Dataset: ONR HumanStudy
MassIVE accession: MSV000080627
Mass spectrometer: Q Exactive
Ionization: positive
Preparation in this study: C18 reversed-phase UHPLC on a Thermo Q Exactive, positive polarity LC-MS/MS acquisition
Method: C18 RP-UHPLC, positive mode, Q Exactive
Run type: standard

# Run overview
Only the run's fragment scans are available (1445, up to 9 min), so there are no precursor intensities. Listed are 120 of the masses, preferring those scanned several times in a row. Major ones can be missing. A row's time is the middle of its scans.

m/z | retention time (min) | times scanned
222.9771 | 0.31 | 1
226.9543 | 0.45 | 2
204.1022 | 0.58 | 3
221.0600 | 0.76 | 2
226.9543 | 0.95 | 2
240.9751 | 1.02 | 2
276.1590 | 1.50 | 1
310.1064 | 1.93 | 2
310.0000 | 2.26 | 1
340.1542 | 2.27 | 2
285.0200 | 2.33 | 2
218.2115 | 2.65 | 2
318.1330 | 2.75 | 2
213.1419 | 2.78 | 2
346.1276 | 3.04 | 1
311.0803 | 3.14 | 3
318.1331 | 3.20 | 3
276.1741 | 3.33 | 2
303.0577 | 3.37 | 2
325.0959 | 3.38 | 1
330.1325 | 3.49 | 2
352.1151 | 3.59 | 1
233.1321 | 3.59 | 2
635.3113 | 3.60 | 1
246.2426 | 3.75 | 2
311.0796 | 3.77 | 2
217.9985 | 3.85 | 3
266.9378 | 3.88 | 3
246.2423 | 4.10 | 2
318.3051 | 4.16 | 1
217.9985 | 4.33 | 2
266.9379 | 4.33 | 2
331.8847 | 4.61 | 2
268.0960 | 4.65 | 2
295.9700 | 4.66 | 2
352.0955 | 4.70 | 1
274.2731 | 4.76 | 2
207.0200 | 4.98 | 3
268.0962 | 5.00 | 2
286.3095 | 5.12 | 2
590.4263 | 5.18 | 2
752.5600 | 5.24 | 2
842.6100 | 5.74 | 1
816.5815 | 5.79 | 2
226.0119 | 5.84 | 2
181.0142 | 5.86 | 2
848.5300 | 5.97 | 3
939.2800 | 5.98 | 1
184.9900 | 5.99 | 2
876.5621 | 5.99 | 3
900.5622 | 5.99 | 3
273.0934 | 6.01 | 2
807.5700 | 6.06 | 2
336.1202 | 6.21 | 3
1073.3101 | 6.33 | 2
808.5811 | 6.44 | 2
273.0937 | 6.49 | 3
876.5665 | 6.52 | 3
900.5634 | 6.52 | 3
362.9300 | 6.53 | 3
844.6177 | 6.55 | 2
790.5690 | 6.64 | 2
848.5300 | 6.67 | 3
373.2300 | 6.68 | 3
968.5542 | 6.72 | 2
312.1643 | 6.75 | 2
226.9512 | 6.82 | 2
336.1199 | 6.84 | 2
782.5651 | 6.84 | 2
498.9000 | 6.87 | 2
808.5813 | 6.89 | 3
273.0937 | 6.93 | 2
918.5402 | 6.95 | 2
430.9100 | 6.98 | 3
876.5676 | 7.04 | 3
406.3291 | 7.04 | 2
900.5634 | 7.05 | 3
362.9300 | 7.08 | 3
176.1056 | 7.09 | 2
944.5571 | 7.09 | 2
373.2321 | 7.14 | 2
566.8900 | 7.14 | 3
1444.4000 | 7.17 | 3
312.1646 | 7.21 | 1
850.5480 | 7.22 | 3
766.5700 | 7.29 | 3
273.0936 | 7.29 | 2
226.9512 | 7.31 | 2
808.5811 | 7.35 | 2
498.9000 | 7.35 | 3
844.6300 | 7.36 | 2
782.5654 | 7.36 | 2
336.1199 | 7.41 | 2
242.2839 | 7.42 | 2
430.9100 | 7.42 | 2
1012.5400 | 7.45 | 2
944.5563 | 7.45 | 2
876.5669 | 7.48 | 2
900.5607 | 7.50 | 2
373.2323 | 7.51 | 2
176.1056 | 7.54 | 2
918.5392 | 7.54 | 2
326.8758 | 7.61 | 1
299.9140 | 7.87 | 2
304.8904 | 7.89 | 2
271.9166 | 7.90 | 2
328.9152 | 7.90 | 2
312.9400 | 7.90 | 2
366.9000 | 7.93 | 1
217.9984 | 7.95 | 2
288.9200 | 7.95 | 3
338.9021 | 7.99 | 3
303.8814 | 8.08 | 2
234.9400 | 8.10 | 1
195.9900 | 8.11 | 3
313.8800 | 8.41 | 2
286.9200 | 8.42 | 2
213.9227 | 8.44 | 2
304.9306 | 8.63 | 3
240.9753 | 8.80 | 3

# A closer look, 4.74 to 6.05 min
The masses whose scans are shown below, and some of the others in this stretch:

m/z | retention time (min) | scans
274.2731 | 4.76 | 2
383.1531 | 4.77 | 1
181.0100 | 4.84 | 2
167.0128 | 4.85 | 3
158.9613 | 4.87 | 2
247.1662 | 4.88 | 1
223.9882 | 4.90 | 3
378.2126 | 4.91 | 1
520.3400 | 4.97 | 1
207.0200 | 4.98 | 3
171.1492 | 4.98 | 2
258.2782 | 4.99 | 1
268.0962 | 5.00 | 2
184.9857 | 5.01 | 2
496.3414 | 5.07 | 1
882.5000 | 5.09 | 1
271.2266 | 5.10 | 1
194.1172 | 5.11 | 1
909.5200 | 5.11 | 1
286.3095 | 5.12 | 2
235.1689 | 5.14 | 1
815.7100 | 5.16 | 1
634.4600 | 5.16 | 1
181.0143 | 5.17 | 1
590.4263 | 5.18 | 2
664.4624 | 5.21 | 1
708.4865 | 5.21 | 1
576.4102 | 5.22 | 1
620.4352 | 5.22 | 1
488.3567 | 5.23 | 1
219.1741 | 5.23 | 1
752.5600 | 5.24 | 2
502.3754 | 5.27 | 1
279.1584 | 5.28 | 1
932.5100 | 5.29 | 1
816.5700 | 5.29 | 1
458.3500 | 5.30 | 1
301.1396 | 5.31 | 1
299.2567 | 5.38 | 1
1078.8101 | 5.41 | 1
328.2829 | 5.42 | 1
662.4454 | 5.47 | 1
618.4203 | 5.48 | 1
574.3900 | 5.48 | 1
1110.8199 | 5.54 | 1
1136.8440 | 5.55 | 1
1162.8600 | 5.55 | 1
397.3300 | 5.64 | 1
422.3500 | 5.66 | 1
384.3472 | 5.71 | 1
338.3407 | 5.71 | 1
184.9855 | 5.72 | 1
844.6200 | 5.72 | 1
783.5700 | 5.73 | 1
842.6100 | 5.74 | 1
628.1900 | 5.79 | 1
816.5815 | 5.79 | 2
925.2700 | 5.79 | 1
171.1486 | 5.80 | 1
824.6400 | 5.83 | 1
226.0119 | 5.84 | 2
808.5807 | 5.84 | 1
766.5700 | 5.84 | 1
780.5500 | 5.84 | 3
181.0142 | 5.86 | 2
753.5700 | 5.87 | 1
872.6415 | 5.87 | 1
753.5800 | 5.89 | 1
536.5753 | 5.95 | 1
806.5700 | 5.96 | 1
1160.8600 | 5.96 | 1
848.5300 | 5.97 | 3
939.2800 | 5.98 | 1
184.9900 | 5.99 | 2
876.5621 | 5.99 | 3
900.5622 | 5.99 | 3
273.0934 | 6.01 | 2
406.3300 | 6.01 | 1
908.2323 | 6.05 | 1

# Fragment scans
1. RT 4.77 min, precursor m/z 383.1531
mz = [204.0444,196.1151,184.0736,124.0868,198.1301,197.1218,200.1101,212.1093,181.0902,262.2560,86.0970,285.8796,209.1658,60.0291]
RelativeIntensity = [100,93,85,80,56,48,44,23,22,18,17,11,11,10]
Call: Candidate ion formulas, none certain: C20H23N4O2S+, score 0.39.

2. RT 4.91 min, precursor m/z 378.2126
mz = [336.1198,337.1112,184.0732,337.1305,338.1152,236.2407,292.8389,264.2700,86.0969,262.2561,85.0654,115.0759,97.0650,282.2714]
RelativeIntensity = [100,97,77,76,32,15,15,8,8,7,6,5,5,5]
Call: No annotation.

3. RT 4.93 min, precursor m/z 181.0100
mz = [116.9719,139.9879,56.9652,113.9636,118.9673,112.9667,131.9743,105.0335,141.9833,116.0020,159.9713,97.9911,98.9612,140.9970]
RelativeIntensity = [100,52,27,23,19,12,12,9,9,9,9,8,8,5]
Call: Likely inorganic or metal-containing ion.

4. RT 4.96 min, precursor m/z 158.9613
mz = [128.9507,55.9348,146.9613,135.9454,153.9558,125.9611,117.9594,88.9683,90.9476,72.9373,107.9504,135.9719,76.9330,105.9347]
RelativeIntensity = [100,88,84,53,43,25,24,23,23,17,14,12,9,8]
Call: Likely salt cluster ion.

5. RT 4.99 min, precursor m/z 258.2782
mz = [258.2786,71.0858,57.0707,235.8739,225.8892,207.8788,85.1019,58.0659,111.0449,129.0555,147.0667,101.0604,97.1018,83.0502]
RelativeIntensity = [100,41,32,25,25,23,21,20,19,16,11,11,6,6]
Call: The ion is C16H36NO+. A better scan would help confirm this.

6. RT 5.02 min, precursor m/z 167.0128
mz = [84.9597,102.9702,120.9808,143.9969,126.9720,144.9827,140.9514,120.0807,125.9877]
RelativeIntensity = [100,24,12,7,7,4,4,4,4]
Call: Likely inorganic or metal-containing ion.

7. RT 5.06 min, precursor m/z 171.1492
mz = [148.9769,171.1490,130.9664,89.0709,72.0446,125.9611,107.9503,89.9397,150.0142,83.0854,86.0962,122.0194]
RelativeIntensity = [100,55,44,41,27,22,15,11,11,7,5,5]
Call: Ion formula probably C9H19N2O+. Some main peaks are unassigned, so the spectrum may be mixed.

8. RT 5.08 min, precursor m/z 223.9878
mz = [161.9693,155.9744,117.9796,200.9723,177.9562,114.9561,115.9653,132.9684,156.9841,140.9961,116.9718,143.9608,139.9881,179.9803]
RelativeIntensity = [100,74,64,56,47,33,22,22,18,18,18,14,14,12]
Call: Likely inorganic or metal-containing ion.

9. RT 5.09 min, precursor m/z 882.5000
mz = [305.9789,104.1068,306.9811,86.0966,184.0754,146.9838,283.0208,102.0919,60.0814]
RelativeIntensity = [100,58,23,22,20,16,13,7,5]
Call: Not annotated.

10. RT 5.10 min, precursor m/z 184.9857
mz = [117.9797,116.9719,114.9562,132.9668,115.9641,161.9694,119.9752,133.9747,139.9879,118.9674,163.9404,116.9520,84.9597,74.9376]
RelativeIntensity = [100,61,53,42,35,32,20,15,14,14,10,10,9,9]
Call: Likely inorganic or metal-containing ion.

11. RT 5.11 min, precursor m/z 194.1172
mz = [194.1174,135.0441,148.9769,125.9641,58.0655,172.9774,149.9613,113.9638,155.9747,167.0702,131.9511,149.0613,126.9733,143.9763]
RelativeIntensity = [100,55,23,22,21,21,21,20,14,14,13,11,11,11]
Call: Likely formula C11H15NO2 ([M+H]+, ion C11H16NO2+). Some main peaks are unassigned, so the spectrum may be mixed.

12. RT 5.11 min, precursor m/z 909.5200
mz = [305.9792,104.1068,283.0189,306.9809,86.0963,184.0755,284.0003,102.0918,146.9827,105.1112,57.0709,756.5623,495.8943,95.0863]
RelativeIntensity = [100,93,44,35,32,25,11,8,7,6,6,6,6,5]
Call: No confident match or formula.

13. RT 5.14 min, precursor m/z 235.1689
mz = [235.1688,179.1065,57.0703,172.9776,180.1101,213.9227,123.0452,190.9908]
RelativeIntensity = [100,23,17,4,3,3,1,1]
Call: Likely formula C15H22O2 ([M+H]+, ion C15H23O2+). A better scan would help confirm this.
Structure candidates for C15H22O2 [M+H]+, most likely first:
- 3,5-Ditert-butyl-4-hydroxybenzaldehyde, CC(C)(C)c1cc(C=O)cc(C(C)(C)C)c1O: 0.20
- Petasol, C=C(C)C1CC2(C)C(=CC1=O)CCC(O)C2C: 0.15
- 3,5-Di-tert-butylsalicylaldehyde, CC(C)(C)c1cc(C=O)c(O)c(C(C)(C)C)c1: 0.06
- something else: 0.59
Peaks:
- 57.0703: C4H9+
- 179.1065: C11H15O2+ (loss of C4H8)
- 235.1688: precursor

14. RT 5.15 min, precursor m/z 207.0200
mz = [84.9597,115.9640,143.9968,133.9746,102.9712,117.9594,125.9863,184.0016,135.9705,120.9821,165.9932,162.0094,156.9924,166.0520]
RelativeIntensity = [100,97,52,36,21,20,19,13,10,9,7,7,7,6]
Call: Likely inorganic or metal-containing ion.

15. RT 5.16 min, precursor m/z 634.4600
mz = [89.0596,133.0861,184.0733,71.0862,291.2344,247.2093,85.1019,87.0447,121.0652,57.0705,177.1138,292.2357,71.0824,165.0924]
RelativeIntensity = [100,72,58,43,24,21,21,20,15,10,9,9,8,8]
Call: No annotation.

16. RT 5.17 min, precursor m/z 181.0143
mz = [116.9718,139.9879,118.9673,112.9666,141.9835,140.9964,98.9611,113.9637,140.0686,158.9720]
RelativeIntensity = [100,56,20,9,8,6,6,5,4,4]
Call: Likely inorganic or metal-containing ion.

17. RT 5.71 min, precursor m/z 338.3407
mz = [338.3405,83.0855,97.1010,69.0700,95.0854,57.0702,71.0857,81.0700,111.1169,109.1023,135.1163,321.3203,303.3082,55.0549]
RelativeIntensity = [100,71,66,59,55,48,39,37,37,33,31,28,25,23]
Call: Likely formula C22H43NO ([M+H]+, ion C22H44NO+). Likely class: Fatty Acyls.
Peaks:
- 55.0549: C4H7+
- 57.0702: C4H9+
- 69.0700: C5H9+
- 71.0857: C5H11+
- 81.0700: C6H9+
- 83.0855: C6H11+
- 95.0854: C7H11+
- 97.1010: C7H13+
- 111.1169: C8H15+
- 135.1163: C10H15+
- 338.3405: precursor

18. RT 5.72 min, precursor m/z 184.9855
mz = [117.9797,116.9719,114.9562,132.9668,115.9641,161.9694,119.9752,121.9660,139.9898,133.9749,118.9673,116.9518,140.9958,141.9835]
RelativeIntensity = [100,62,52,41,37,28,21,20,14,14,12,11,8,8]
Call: Likely inorganic or metal-containing ion.

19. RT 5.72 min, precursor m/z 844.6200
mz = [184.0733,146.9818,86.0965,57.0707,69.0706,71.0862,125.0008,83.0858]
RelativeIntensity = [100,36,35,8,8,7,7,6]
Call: Ion formula probably C48H88NNaO7P+. This ion alone may not settle the call.
Peaks:
- 57.0707: C4H9+
- 69.0706: C5H9+
- 71.0862: C5H11+
- 83.0858: C6H11+
- 86.0965: C5H12N+
- 146.9818: C2H5NaO4P+

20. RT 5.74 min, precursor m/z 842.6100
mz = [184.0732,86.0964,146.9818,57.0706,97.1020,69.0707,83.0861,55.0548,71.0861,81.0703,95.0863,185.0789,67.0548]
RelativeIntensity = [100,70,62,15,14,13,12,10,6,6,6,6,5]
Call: Unknown.

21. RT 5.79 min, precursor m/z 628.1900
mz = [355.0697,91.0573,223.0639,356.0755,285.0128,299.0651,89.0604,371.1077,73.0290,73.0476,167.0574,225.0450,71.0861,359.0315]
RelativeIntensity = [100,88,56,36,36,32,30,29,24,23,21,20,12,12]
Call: Likely siloxane background ion.

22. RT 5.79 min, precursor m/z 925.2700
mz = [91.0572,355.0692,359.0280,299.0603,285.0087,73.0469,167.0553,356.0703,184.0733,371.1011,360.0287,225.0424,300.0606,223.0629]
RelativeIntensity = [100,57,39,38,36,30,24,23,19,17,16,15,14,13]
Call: Likely siloxane background ion.

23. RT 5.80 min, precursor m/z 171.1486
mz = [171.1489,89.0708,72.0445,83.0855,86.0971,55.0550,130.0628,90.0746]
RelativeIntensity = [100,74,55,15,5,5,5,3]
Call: Likely formula C9H18N2O ([M+H]+, ion C9H19N2O+).
Structure candidates for C9H18N2O [M+H]+, most likely first:
- 3-Cyclohexyl-1,1-dimethylurea, CN(C)C(=O)NC1CCCCC1: 0.27
- something else: 0.73
Peaks:
- 55.0550: C4H7+
- 72.0445: C3H6NO+ (loss of C6H13N)
- 83.0855: C6H11+ (loss of C3H8N2O)
- 86.0971: C5H12N+ (loss of C4H7NO)
- 89.0708: C3H9N2O+ (loss of C6H10)
- 171.1489: precursor

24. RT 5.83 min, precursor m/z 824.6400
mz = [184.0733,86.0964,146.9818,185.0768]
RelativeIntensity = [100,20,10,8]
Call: Likely the lipid PC O-40:5 (C48H88NO7P, [M+H]+). The selected precursor is its M+2 isotope peak.

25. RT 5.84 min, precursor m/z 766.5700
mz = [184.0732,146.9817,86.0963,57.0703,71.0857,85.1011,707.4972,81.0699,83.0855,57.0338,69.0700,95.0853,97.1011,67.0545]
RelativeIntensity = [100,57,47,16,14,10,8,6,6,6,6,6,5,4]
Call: Ion formula probably C44H81NO7P+.
Peaks:
- 57.0338: C3H5O+
- 57.0703: C4H9+
- 67.0545: C5H7+
- 69.0700: C5H9+
- 71.0857: C5H11+
- 81.0699: C6H9+
- 83.0855: C6H11+
- 85.1011: C6H13+
- 86.0963: C5H12N+
- 95.0853: C7H11+
- 97.1011: C7H13+
- 184.0732: C5H15NO4P+

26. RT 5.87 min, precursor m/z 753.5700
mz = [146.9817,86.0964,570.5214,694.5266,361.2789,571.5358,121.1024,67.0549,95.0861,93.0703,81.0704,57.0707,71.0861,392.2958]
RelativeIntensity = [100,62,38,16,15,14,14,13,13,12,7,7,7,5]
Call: No annotation.

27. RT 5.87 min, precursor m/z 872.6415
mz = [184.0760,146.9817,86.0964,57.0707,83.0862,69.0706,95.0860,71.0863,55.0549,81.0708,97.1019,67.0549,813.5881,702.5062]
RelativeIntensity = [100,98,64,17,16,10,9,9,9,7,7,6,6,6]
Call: Not annotated.

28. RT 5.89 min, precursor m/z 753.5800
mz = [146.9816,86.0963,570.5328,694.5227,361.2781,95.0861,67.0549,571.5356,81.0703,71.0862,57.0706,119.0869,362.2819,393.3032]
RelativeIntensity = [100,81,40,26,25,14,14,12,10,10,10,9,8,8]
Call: No confident match or formula.

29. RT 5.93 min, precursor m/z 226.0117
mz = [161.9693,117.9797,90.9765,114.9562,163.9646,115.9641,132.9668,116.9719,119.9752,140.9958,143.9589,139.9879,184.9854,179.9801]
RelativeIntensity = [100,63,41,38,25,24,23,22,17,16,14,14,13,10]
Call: Likely inorganic or metal-containing ion.

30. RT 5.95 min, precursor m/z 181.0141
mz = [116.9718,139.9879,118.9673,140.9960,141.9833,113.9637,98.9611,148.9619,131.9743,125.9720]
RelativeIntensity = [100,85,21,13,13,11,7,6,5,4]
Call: Likely inorganic or metal-containing ion.

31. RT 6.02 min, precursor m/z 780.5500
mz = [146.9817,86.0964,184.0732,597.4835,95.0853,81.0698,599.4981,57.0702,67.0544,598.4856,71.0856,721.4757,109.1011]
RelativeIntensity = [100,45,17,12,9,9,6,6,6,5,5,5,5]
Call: Likely formula C42H80NO8P ([M+Na]+, ion C42H80NNaO8P+). Likely class: Glycerophospholipids.
Peaks:
- 57.0702: C4H9+
- 67.0544: C5H7+
- 71.0856: C5H11+
- 81.0698: C6H9+
- 86.0964: C5H12N+
- 95.0853: C7H11+
- 109.1011: C8H13+
- 146.9817: C2H5NaO4P+
- 599.4981: C37H68NaO4+
- 721.4757: C39H71NaO8P+ (loss of C3H9N)

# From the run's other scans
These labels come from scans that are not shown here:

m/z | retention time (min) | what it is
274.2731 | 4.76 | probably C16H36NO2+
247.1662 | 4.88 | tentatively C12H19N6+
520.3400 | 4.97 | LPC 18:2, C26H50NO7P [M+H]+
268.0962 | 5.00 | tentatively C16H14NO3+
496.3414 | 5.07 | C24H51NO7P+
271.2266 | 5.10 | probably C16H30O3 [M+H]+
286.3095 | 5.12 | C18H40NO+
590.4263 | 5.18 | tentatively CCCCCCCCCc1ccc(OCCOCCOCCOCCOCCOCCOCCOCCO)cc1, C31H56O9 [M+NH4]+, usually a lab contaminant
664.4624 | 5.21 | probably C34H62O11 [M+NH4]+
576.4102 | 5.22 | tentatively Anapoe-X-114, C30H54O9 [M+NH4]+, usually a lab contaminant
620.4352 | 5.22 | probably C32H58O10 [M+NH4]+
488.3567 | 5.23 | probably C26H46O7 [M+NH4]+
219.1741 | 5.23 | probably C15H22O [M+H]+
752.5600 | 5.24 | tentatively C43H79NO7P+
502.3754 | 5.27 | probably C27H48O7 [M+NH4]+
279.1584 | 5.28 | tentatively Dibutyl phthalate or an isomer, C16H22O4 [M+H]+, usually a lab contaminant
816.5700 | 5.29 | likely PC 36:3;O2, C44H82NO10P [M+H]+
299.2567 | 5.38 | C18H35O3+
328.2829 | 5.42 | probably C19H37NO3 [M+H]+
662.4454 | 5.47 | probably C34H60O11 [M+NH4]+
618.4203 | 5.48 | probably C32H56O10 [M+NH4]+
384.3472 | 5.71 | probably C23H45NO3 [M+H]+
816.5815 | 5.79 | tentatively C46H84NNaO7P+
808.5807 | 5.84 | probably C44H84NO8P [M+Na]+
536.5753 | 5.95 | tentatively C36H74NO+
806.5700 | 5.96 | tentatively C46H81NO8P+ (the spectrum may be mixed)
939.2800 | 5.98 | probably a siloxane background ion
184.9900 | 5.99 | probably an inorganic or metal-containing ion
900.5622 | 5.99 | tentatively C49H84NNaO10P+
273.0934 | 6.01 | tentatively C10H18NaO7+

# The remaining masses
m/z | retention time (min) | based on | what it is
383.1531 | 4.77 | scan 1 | not assigned
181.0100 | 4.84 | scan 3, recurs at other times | probably an inorganic or metal-containing ion (perhaps background, or a peak's tail)
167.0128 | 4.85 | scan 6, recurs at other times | probably an inorganic or metal-containing ion (perhaps background, or a peak's tail)
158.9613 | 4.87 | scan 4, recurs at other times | probably a salt cluster ion (perhaps background, or a peak's tail)
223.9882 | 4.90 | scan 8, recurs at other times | probably an inorganic or metal-containing ion (perhaps background, or a peak's tail)
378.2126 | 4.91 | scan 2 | not assigned
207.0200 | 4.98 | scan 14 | probably an inorganic or metal-containing ion
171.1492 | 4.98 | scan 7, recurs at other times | tentatively C9H19N2O+ (the spectrum may be mixed) (perhaps background, or a peak's tail)
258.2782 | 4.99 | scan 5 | probably C16H36NO+
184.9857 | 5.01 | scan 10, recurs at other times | probably an inorganic or metal-containing ion (perhaps background, or a peak's tail)
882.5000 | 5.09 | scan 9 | not assigned
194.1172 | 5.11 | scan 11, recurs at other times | probably C11H15NO2 [M+H]+ (the spectrum may be mixed) (perhaps background, or a peak's tail)
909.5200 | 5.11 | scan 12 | not assigned
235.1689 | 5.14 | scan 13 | probably C15H22O2 [M+H]+
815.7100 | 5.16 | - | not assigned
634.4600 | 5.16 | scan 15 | not assigned
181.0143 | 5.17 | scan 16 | probably an inorganic or metal-containing ion
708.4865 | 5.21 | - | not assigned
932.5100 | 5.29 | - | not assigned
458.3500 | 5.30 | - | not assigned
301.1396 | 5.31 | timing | probably [M+Na]+ of the molecule that gives 279.1584 (tentatively Dibutyl phthalate or an isomer), usually a lab contaminant
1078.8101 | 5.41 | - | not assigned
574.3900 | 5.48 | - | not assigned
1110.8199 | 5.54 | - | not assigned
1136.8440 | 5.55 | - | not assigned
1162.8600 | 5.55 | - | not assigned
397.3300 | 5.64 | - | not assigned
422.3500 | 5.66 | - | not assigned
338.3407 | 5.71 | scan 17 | probably C22H43NO [M+H]+
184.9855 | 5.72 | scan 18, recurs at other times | probably an inorganic or metal-containing ion (perhaps background, or a peak's tail)
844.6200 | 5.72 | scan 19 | tentatively C48H88NNaO7P+
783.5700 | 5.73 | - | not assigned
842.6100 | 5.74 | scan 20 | not assigned
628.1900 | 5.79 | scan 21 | probably a siloxane background ion
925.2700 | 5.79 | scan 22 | probably a siloxane background ion
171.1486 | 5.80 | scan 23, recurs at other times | probably C9H18N2O [M+H]+ (perhaps background, or a peak's tail)
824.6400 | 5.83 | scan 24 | perhaps an isotope peak of C48H89NO7P+
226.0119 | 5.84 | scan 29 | probably an inorganic or metal-containing ion
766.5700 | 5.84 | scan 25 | tentatively C44H81NO7P+
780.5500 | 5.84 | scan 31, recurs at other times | probably C42H80NO8P [M+Na]+ (perhaps background, or a peak's tail)
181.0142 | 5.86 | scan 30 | probably an inorganic or metal-containing ion
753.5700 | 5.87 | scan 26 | not assigned
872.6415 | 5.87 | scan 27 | not assigned
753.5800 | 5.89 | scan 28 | not assigned
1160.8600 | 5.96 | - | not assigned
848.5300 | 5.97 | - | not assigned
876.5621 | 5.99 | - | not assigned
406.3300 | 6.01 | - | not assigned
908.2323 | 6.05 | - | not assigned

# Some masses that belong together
- At 5.28 min, 2 masses probably come from one molecule, tentatively Dibutyl phthalate or an isomer (C16H22O4), usually a lab contaminant: 279.1584 [M+H]+ and 301.1396 [M+Na]+.